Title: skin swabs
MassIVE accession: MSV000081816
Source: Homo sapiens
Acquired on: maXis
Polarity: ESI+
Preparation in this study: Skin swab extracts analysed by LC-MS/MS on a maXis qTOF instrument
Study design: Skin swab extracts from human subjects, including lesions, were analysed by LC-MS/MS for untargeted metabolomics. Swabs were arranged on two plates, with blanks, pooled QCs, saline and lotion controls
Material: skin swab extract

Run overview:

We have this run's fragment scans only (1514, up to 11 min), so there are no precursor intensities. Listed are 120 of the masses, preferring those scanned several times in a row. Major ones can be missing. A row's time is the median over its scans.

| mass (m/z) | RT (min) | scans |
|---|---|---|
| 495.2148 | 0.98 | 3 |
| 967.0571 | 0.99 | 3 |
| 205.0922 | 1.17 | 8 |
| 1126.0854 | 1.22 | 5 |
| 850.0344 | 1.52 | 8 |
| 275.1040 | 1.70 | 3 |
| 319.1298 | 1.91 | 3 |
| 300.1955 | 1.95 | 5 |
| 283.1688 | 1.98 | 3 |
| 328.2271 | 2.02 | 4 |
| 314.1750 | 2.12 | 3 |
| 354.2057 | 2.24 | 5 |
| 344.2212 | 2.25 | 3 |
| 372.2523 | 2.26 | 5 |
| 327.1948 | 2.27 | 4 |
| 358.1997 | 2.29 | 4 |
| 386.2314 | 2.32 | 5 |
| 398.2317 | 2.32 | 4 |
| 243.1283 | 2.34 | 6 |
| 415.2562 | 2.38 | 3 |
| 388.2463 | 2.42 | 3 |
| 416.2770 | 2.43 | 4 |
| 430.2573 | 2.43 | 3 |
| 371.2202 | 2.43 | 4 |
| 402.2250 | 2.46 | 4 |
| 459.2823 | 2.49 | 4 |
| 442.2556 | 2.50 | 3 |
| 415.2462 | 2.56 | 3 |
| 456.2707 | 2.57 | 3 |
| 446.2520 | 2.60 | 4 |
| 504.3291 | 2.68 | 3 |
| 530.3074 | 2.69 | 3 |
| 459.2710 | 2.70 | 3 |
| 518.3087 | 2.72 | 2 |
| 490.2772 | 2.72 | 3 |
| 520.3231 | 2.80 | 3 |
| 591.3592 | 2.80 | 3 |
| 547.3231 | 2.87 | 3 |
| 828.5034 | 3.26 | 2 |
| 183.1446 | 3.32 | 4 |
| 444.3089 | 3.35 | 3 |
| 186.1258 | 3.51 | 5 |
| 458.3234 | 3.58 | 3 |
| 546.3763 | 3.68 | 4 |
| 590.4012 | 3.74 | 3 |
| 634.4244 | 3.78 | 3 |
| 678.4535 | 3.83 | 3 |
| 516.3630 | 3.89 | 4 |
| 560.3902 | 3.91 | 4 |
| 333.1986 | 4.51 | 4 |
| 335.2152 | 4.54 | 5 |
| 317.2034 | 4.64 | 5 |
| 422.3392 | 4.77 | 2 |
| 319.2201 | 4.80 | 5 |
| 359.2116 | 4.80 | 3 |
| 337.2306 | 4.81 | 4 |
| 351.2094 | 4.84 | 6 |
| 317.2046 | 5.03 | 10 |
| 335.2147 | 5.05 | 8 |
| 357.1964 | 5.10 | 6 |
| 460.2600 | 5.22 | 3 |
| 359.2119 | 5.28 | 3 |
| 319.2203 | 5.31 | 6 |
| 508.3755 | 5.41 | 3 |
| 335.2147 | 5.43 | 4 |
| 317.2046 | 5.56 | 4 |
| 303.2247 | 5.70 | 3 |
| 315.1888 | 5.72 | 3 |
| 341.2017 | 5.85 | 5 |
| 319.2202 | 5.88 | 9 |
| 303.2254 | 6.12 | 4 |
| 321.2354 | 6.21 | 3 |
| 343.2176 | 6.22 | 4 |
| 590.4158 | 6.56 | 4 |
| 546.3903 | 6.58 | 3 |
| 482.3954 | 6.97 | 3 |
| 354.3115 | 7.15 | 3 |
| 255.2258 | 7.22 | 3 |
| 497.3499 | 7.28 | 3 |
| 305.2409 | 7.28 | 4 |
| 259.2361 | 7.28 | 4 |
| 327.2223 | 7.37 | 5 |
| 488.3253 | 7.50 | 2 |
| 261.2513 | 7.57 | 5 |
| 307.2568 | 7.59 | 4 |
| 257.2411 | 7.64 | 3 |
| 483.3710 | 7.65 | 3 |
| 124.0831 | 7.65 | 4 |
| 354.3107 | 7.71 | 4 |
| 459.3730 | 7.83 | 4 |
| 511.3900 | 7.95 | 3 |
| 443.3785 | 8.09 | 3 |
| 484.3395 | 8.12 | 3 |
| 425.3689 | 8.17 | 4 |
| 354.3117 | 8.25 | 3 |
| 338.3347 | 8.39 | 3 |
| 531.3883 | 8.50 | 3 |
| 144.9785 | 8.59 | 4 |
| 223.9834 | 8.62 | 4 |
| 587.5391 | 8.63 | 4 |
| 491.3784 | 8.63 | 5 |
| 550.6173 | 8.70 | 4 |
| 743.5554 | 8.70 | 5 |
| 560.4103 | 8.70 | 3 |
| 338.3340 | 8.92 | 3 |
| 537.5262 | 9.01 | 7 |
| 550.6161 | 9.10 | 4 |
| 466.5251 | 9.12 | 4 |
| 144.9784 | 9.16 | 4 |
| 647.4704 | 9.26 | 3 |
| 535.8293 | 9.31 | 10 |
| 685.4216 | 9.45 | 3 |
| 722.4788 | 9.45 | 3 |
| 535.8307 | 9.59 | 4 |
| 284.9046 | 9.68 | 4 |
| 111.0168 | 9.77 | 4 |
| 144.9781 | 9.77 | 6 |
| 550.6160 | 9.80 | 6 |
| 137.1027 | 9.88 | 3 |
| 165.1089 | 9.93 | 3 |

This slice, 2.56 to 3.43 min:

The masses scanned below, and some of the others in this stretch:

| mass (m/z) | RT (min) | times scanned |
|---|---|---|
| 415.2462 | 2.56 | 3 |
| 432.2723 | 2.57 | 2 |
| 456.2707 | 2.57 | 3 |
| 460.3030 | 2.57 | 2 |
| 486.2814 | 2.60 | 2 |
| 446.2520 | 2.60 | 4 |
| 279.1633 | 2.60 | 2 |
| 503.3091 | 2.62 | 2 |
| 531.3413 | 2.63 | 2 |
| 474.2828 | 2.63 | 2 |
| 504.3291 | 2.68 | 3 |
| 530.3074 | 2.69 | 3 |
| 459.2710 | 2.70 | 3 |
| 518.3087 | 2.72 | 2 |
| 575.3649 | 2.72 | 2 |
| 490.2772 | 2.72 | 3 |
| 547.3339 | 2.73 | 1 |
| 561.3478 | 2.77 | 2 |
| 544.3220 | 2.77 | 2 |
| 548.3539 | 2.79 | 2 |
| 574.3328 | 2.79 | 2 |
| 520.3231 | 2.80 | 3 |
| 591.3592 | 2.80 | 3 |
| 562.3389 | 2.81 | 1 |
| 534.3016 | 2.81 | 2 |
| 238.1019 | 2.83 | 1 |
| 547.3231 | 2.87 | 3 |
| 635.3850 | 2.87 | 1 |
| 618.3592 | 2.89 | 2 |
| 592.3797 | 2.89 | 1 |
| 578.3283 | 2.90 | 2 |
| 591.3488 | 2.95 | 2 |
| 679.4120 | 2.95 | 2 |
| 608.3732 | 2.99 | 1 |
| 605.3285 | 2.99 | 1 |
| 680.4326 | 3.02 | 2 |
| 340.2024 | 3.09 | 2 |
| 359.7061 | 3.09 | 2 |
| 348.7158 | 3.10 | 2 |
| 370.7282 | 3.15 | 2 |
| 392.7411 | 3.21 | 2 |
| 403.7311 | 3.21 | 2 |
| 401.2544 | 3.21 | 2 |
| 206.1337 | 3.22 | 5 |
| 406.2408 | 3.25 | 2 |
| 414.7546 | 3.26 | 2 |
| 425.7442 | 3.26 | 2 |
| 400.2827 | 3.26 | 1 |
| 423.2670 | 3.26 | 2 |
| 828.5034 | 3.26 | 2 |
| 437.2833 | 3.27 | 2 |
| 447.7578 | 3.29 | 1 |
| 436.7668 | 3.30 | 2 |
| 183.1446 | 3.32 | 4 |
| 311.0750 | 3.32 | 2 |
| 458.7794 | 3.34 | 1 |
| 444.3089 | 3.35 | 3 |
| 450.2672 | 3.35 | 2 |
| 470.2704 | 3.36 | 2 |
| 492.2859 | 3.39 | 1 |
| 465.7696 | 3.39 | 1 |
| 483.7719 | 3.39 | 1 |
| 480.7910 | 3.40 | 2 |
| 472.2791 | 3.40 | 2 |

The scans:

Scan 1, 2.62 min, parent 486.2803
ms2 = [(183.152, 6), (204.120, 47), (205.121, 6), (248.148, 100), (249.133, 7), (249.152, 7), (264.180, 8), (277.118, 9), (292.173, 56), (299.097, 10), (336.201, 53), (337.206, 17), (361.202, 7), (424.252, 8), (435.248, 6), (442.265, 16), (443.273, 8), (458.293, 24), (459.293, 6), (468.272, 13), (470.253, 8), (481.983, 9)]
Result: Precursor loses H2O to 468.272. Formula candidates: C23H40N3O8+, score 0.48. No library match.

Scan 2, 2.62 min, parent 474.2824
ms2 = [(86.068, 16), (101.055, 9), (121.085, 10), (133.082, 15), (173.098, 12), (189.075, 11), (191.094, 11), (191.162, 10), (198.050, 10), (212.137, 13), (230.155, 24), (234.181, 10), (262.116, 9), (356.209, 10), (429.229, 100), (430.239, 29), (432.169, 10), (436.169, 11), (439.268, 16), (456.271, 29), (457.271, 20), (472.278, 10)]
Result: Precursor loses H2O to 456.271. Small ions: 121.085 C5H13O3+. No confident formula. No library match.

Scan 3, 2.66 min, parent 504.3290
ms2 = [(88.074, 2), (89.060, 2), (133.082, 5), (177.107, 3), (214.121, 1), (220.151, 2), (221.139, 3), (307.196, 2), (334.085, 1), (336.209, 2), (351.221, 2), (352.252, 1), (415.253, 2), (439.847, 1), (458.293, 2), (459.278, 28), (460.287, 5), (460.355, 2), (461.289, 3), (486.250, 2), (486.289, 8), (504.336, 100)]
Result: Small ions: 89.060 C4H9O2+, 88.074 C4H10NO+. No confident formula. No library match.

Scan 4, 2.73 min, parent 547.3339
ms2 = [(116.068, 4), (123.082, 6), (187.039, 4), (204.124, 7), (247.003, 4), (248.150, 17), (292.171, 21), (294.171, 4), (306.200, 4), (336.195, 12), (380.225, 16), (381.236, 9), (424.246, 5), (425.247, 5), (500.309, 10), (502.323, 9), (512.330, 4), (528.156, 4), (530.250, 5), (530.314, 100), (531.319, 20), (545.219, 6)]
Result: Tentative composition C24H51O13+. This scan alone may not settle the call.

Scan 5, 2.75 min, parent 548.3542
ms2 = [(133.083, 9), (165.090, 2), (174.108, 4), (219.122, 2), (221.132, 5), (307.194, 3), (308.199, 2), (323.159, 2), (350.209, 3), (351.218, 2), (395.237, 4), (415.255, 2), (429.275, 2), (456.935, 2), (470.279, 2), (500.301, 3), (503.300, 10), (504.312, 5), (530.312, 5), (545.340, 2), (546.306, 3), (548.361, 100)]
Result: Precursor loses C2H7N to 503.300. No confident formula. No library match.

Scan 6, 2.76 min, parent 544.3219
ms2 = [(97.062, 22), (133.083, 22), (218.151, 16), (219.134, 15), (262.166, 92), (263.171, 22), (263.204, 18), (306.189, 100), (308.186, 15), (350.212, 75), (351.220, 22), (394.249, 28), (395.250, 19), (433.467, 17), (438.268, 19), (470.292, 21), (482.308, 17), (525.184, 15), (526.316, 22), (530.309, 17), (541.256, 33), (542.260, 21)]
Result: Precursor loses H2O to 526.316. No confident formula. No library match.

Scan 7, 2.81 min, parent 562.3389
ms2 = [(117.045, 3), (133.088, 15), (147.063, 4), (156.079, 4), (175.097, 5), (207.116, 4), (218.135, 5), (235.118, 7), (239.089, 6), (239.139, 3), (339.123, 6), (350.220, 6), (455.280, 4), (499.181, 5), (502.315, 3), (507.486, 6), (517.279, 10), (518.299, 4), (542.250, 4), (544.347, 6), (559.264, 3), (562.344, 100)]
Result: Precursor loses C2H7N to 517.279, C2H4O2 to 502.315. No confident formula. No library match.

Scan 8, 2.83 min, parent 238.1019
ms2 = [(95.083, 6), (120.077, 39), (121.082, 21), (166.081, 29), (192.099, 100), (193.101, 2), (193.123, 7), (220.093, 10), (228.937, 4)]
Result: Precursor loses H2O to 220.093. Formula candidates: C7H16N3O6+, score 0.12. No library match.

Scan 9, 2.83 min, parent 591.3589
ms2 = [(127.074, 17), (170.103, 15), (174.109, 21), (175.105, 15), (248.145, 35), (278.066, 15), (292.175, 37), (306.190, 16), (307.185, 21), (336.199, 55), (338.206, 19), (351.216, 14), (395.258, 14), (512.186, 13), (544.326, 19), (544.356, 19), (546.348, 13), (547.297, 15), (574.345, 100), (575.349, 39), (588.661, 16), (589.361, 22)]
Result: Tentative composition C26H55O14+. This scan alone may not settle the call. Much of the strong signal is not assigned to this ion.

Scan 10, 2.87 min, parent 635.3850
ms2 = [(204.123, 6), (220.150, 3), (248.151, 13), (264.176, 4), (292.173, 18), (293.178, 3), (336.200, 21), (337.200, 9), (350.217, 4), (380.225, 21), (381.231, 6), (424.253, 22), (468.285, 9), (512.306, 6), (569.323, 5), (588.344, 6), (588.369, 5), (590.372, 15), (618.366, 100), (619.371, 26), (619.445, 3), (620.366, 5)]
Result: Tentative composition C28H59O15+. This scan alone may not settle the call.

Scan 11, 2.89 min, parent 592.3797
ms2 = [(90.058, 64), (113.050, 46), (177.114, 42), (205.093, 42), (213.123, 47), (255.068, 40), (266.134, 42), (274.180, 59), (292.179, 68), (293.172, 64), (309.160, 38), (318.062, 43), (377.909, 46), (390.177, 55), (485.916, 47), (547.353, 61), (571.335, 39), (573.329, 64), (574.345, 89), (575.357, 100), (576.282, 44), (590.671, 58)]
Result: Precursor loses NH3 to 575.357, CH3NO to 547.353. No confident formula. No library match.

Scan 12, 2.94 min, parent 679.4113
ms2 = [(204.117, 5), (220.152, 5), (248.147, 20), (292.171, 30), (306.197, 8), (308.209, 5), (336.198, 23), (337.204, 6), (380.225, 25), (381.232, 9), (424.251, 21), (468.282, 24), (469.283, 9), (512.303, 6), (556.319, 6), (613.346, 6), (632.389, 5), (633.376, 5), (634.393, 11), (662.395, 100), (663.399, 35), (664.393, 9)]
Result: Tentative composition C30H63O16+. This scan alone may not settle the call.

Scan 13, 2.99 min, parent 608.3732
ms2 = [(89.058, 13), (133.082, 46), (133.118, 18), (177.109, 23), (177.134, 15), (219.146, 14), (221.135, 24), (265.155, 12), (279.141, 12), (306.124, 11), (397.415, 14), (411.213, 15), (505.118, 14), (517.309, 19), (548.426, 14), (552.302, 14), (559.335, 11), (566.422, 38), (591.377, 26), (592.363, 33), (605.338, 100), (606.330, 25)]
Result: Precursor loses C3H9NO2 to 517.309. Small ions: 89.058 C4H9O2+. No confident formula. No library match.

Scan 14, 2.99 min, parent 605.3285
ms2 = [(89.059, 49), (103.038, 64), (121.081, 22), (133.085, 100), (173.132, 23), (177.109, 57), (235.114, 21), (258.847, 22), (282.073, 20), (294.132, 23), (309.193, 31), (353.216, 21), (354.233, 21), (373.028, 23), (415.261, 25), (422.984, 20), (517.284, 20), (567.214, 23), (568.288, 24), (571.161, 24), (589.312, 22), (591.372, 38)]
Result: Small ions: 103.038 C4H7O3+, 89.059 C4H9O2+. Often a marker: 89.059 (polyethylene glycol unit); isomers are possible. No confident formula. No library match.

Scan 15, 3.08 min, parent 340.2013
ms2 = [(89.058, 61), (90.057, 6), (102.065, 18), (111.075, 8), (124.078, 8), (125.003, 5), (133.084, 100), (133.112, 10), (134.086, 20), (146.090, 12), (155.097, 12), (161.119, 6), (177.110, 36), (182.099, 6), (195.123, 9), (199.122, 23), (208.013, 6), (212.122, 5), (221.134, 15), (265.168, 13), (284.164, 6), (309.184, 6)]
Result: Precursor loses C2H5NO2 to 265.168. Small ions: 146.090 C5H12N3O2+, 89.058 C4H9O2+. Often a marker: 89.058 (polyethylene glycol unit); isomers are possible. No confident formula. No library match.

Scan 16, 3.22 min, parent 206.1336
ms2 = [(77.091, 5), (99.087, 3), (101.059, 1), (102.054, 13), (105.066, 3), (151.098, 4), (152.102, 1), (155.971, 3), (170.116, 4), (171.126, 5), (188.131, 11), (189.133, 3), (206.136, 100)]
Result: Precursor loses C5H7NO3 to 77.091. No confident formula. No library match.

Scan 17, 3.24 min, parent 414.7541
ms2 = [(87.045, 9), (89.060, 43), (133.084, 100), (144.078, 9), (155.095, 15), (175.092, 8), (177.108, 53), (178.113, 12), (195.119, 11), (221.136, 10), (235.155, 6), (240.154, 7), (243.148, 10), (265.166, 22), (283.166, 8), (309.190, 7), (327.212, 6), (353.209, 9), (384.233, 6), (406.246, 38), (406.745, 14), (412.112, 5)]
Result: Small ions: 89.060 C4H9O2+, 87.045 C4H7O2+. Often a marker: 89.060 (polyethylene glycol unit); isomers are possible. No confident formula. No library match.

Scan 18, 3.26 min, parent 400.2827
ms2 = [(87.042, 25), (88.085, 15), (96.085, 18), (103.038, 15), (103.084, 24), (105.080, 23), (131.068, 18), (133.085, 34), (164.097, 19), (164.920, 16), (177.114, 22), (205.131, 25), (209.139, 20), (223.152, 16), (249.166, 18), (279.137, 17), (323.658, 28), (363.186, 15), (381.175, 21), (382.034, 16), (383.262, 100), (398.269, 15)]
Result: Small ions: 103.038 C4H7O3+, 87.042 C4H7O2+. No confident formula. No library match.

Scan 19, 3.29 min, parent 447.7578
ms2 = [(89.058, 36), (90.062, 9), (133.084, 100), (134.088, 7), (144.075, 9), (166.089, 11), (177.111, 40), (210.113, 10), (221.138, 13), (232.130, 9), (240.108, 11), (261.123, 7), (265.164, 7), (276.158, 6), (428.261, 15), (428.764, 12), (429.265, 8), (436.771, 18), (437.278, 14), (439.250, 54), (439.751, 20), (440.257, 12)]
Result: Small ions: 144.075 C5H10N3O2+, 89.058 C4H9O2+. Often a marker: 89.058 (polyethylene glycol unit); isomers are possible. No confident formula. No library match.

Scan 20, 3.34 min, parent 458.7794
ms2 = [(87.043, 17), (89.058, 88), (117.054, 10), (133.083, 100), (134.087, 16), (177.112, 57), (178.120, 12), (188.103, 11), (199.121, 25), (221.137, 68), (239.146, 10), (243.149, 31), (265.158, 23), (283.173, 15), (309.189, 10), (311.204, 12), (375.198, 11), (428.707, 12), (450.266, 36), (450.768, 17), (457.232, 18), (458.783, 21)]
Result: Small ions: 117.054 C5H9O3+, 89.058 C4H9O2+, 87.043 C4H7O2+. Often a marker: 89.058 (polyethylene glycol unit); isomers are possible. No confident formula. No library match.

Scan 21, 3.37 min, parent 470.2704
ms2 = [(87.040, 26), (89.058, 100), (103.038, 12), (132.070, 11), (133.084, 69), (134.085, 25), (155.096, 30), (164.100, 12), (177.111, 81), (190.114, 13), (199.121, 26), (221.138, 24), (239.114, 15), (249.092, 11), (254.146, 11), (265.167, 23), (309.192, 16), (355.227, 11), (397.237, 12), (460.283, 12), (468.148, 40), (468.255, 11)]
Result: Small ions: 103.038 C4H7O3+, 89.058 C4H9O2+. Often a marker: 89.058 (polyethylene glycol unit); isomers are possible. No confident formula. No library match.

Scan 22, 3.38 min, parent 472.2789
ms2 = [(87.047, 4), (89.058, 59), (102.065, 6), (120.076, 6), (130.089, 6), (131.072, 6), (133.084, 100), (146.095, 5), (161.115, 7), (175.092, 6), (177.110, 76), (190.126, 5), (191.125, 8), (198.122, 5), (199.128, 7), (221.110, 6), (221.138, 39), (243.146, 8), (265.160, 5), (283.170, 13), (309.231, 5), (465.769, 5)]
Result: Tentative composition C20H42NO11+. This scan alone may not settle the call. Confidence 0.76.
Fragment ions: 221.138: C10H21O5+; 191.125: C9H19O4+; 177.110: C8H17O4+; 146.095: C10H12N+; 133.084: C6H13O3+; 131.072: C6H11O3+

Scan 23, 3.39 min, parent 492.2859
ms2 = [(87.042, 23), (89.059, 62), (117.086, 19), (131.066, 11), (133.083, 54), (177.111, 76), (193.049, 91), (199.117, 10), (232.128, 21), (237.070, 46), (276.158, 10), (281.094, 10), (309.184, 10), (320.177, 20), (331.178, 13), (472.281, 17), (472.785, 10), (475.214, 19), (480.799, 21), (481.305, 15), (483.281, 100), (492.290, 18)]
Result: Precursor loses HF to 472.281. Small ions: 89.059 C4H9O2+, 87.042 C4H7O2+. Often a marker: 89.059 (polyethylene glycol unit); isomers are possible. No confident formula. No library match.

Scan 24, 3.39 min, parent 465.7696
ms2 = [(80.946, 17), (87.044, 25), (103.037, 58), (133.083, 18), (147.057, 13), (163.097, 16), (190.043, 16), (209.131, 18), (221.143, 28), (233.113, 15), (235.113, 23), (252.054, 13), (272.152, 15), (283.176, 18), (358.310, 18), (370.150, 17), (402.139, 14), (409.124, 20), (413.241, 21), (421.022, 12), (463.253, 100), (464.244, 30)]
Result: Small ions: 103.037 C4H7O3+, 87.044 C4H7O2+. No confident formula. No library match.

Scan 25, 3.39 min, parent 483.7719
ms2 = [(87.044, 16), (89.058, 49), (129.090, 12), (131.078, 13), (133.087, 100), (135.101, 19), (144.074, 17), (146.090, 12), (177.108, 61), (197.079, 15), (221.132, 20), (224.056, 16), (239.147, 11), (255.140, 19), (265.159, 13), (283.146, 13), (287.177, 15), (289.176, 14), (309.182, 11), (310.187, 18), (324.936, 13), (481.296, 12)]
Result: Small ions: 135.101 C6H15O3+, 89.058 C4H9O2+, 87.044 C4H7O2+. Often a marker: 89.058 (polyethylene glycol unit); isomers are possible. No confident formula. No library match.

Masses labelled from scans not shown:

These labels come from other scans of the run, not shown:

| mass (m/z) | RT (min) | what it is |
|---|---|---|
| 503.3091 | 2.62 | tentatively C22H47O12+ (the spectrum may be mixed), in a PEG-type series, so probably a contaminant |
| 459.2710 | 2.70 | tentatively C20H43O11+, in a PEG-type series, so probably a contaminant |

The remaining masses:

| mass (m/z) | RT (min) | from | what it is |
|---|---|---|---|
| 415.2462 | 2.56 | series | probably an ethoxylated polymer, one of a series with steps of C2H4O |
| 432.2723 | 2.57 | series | probably an ethoxylated polymer, one of a series with steps of C2H4O |
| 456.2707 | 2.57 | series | probably an ethoxylated polymer, one of a series with steps of C2H4O |
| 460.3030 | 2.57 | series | probably an ethoxylated polymer, one of a series with steps of C2H4O |
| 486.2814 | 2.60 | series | probably an ethoxylated polymer, one of a series with steps of C2H4O |
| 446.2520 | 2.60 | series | probably an ethoxylated polymer, one of a series with steps of C2H4O |
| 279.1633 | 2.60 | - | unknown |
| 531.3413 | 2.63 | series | probably an ethoxylated polymer, one of a series with steps of C2H4O |
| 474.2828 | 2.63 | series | probably an ethoxylated polymer, one of a series with steps of C2H4O |
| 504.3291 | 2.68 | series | probably an ethoxylated polymer, one of a series with steps of C2H4O |
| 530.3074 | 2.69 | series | probably an ethoxylated polymer, one of a series with steps of C2H4O |
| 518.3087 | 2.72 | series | probably an ethoxylated polymer, one of a series with steps of C2H4O |
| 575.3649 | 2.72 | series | probably an ethoxylated polymer, one of a series with steps of C2H4O |
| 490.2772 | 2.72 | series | probably an ethoxylated polymer, one of a series with steps of C2H4O |
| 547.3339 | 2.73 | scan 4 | tentatively C24H51O13+, in a PEG-type series, so probably a contaminant |
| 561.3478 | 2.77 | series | probably an ethoxylated polymer, one of a series with steps of C2H4O |
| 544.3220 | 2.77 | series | probably an ethoxylated polymer, one of a series with steps of C2H4O |
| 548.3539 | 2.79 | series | probably an ethoxylated polymer, one of a series with steps of C2H4O |
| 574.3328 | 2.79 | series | probably an ethoxylated polymer, one of a series with steps of C2H4O |
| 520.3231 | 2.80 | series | probably an ethoxylated polymer, one of a series with steps of C2H4O |
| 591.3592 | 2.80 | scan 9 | tentatively C26H55O14+ (the spectrum may be mixed), in a PEG-type series, so probably a contaminant |
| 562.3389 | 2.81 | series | probably an ethoxylated polymer, one of a series with steps of C2H4O |
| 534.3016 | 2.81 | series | probably an ethoxylated polymer, one of a series with steps of C2H4O |
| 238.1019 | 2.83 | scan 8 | unknown |
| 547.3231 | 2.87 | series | probably an ethoxylated polymer, one of a series with steps of C2H4O |
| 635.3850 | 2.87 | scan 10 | tentatively C28H59O15+, in a PEG-type series, so probably a contaminant |
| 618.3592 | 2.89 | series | probably an ethoxylated polymer, one of a series with steps of C2H4O |
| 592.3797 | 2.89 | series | probably an ethoxylated polymer, one of a series with steps of C2H4O |
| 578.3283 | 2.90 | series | probably an ethoxylated polymer, one of a series with steps of C2H4O |
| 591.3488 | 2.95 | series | probably an ethoxylated polymer, one of a series with steps of C2H4O |
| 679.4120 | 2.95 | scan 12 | tentatively C30H63O16+, in a PEG-type series, so probably a contaminant |
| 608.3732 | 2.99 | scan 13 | unknown |
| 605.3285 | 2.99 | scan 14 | unknown |
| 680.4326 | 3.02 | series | probably an ethoxylated polymer, one of a series with steps of C2H4O |
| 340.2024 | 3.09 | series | probably an ethoxylated polymer, one of a series with steps of C2H4O |
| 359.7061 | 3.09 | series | probably an ethoxylated polymer, one of a series with steps of C2H4O |
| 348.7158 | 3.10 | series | probably an ethoxylated polymer, one of a series with steps of C2H4O |
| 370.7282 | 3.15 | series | probably an ethoxylated polymer, one of a series with steps of C2H4O |
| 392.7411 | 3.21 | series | probably an ethoxylated polymer, one of a series with steps of C2H4O |
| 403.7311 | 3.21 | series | probably an ethoxylated polymer, one of a series with steps of C2H4O |
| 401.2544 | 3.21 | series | probably an ethoxylated polymer, one of a series with steps of C2H4O |
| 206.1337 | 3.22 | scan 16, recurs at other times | unknown (perhaps background, or a peak's tail) |
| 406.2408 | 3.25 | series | probably an ethoxylated polymer, one of a series with steps of C2H4O |
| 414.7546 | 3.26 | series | probably an ethoxylated polymer, one of a series with steps of C2H4O |
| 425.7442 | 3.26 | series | probably an ethoxylated polymer, one of a series with steps of C2H4O |
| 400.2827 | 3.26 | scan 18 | unknown |
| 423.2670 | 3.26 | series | probably an ethoxylated polymer, one of a series with steps of C2H4O |
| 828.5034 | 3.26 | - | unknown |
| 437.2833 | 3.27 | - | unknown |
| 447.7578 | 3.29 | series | probably an ethoxylated polymer, one of a series with steps of C2H4O |
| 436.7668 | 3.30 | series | probably an ethoxylated polymer, one of a series with steps of C2H4O |
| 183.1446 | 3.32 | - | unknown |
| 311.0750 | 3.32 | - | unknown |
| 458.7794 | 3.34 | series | probably an ethoxylated polymer, one of a series with steps of C2H4O |
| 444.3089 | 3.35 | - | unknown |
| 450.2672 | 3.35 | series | probably an ethoxylated polymer, one of a series with steps of C2H4O |
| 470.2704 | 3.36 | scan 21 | unknown |
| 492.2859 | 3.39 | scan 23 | unknown |
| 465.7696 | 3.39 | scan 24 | unknown |
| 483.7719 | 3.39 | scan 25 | unknown |
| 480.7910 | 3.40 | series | probably an ethoxylated polymer, one of a series with steps of C2H4O |
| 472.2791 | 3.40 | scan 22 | tentatively C20H42NO11+, in a PEG-type series, so probably a contaminant |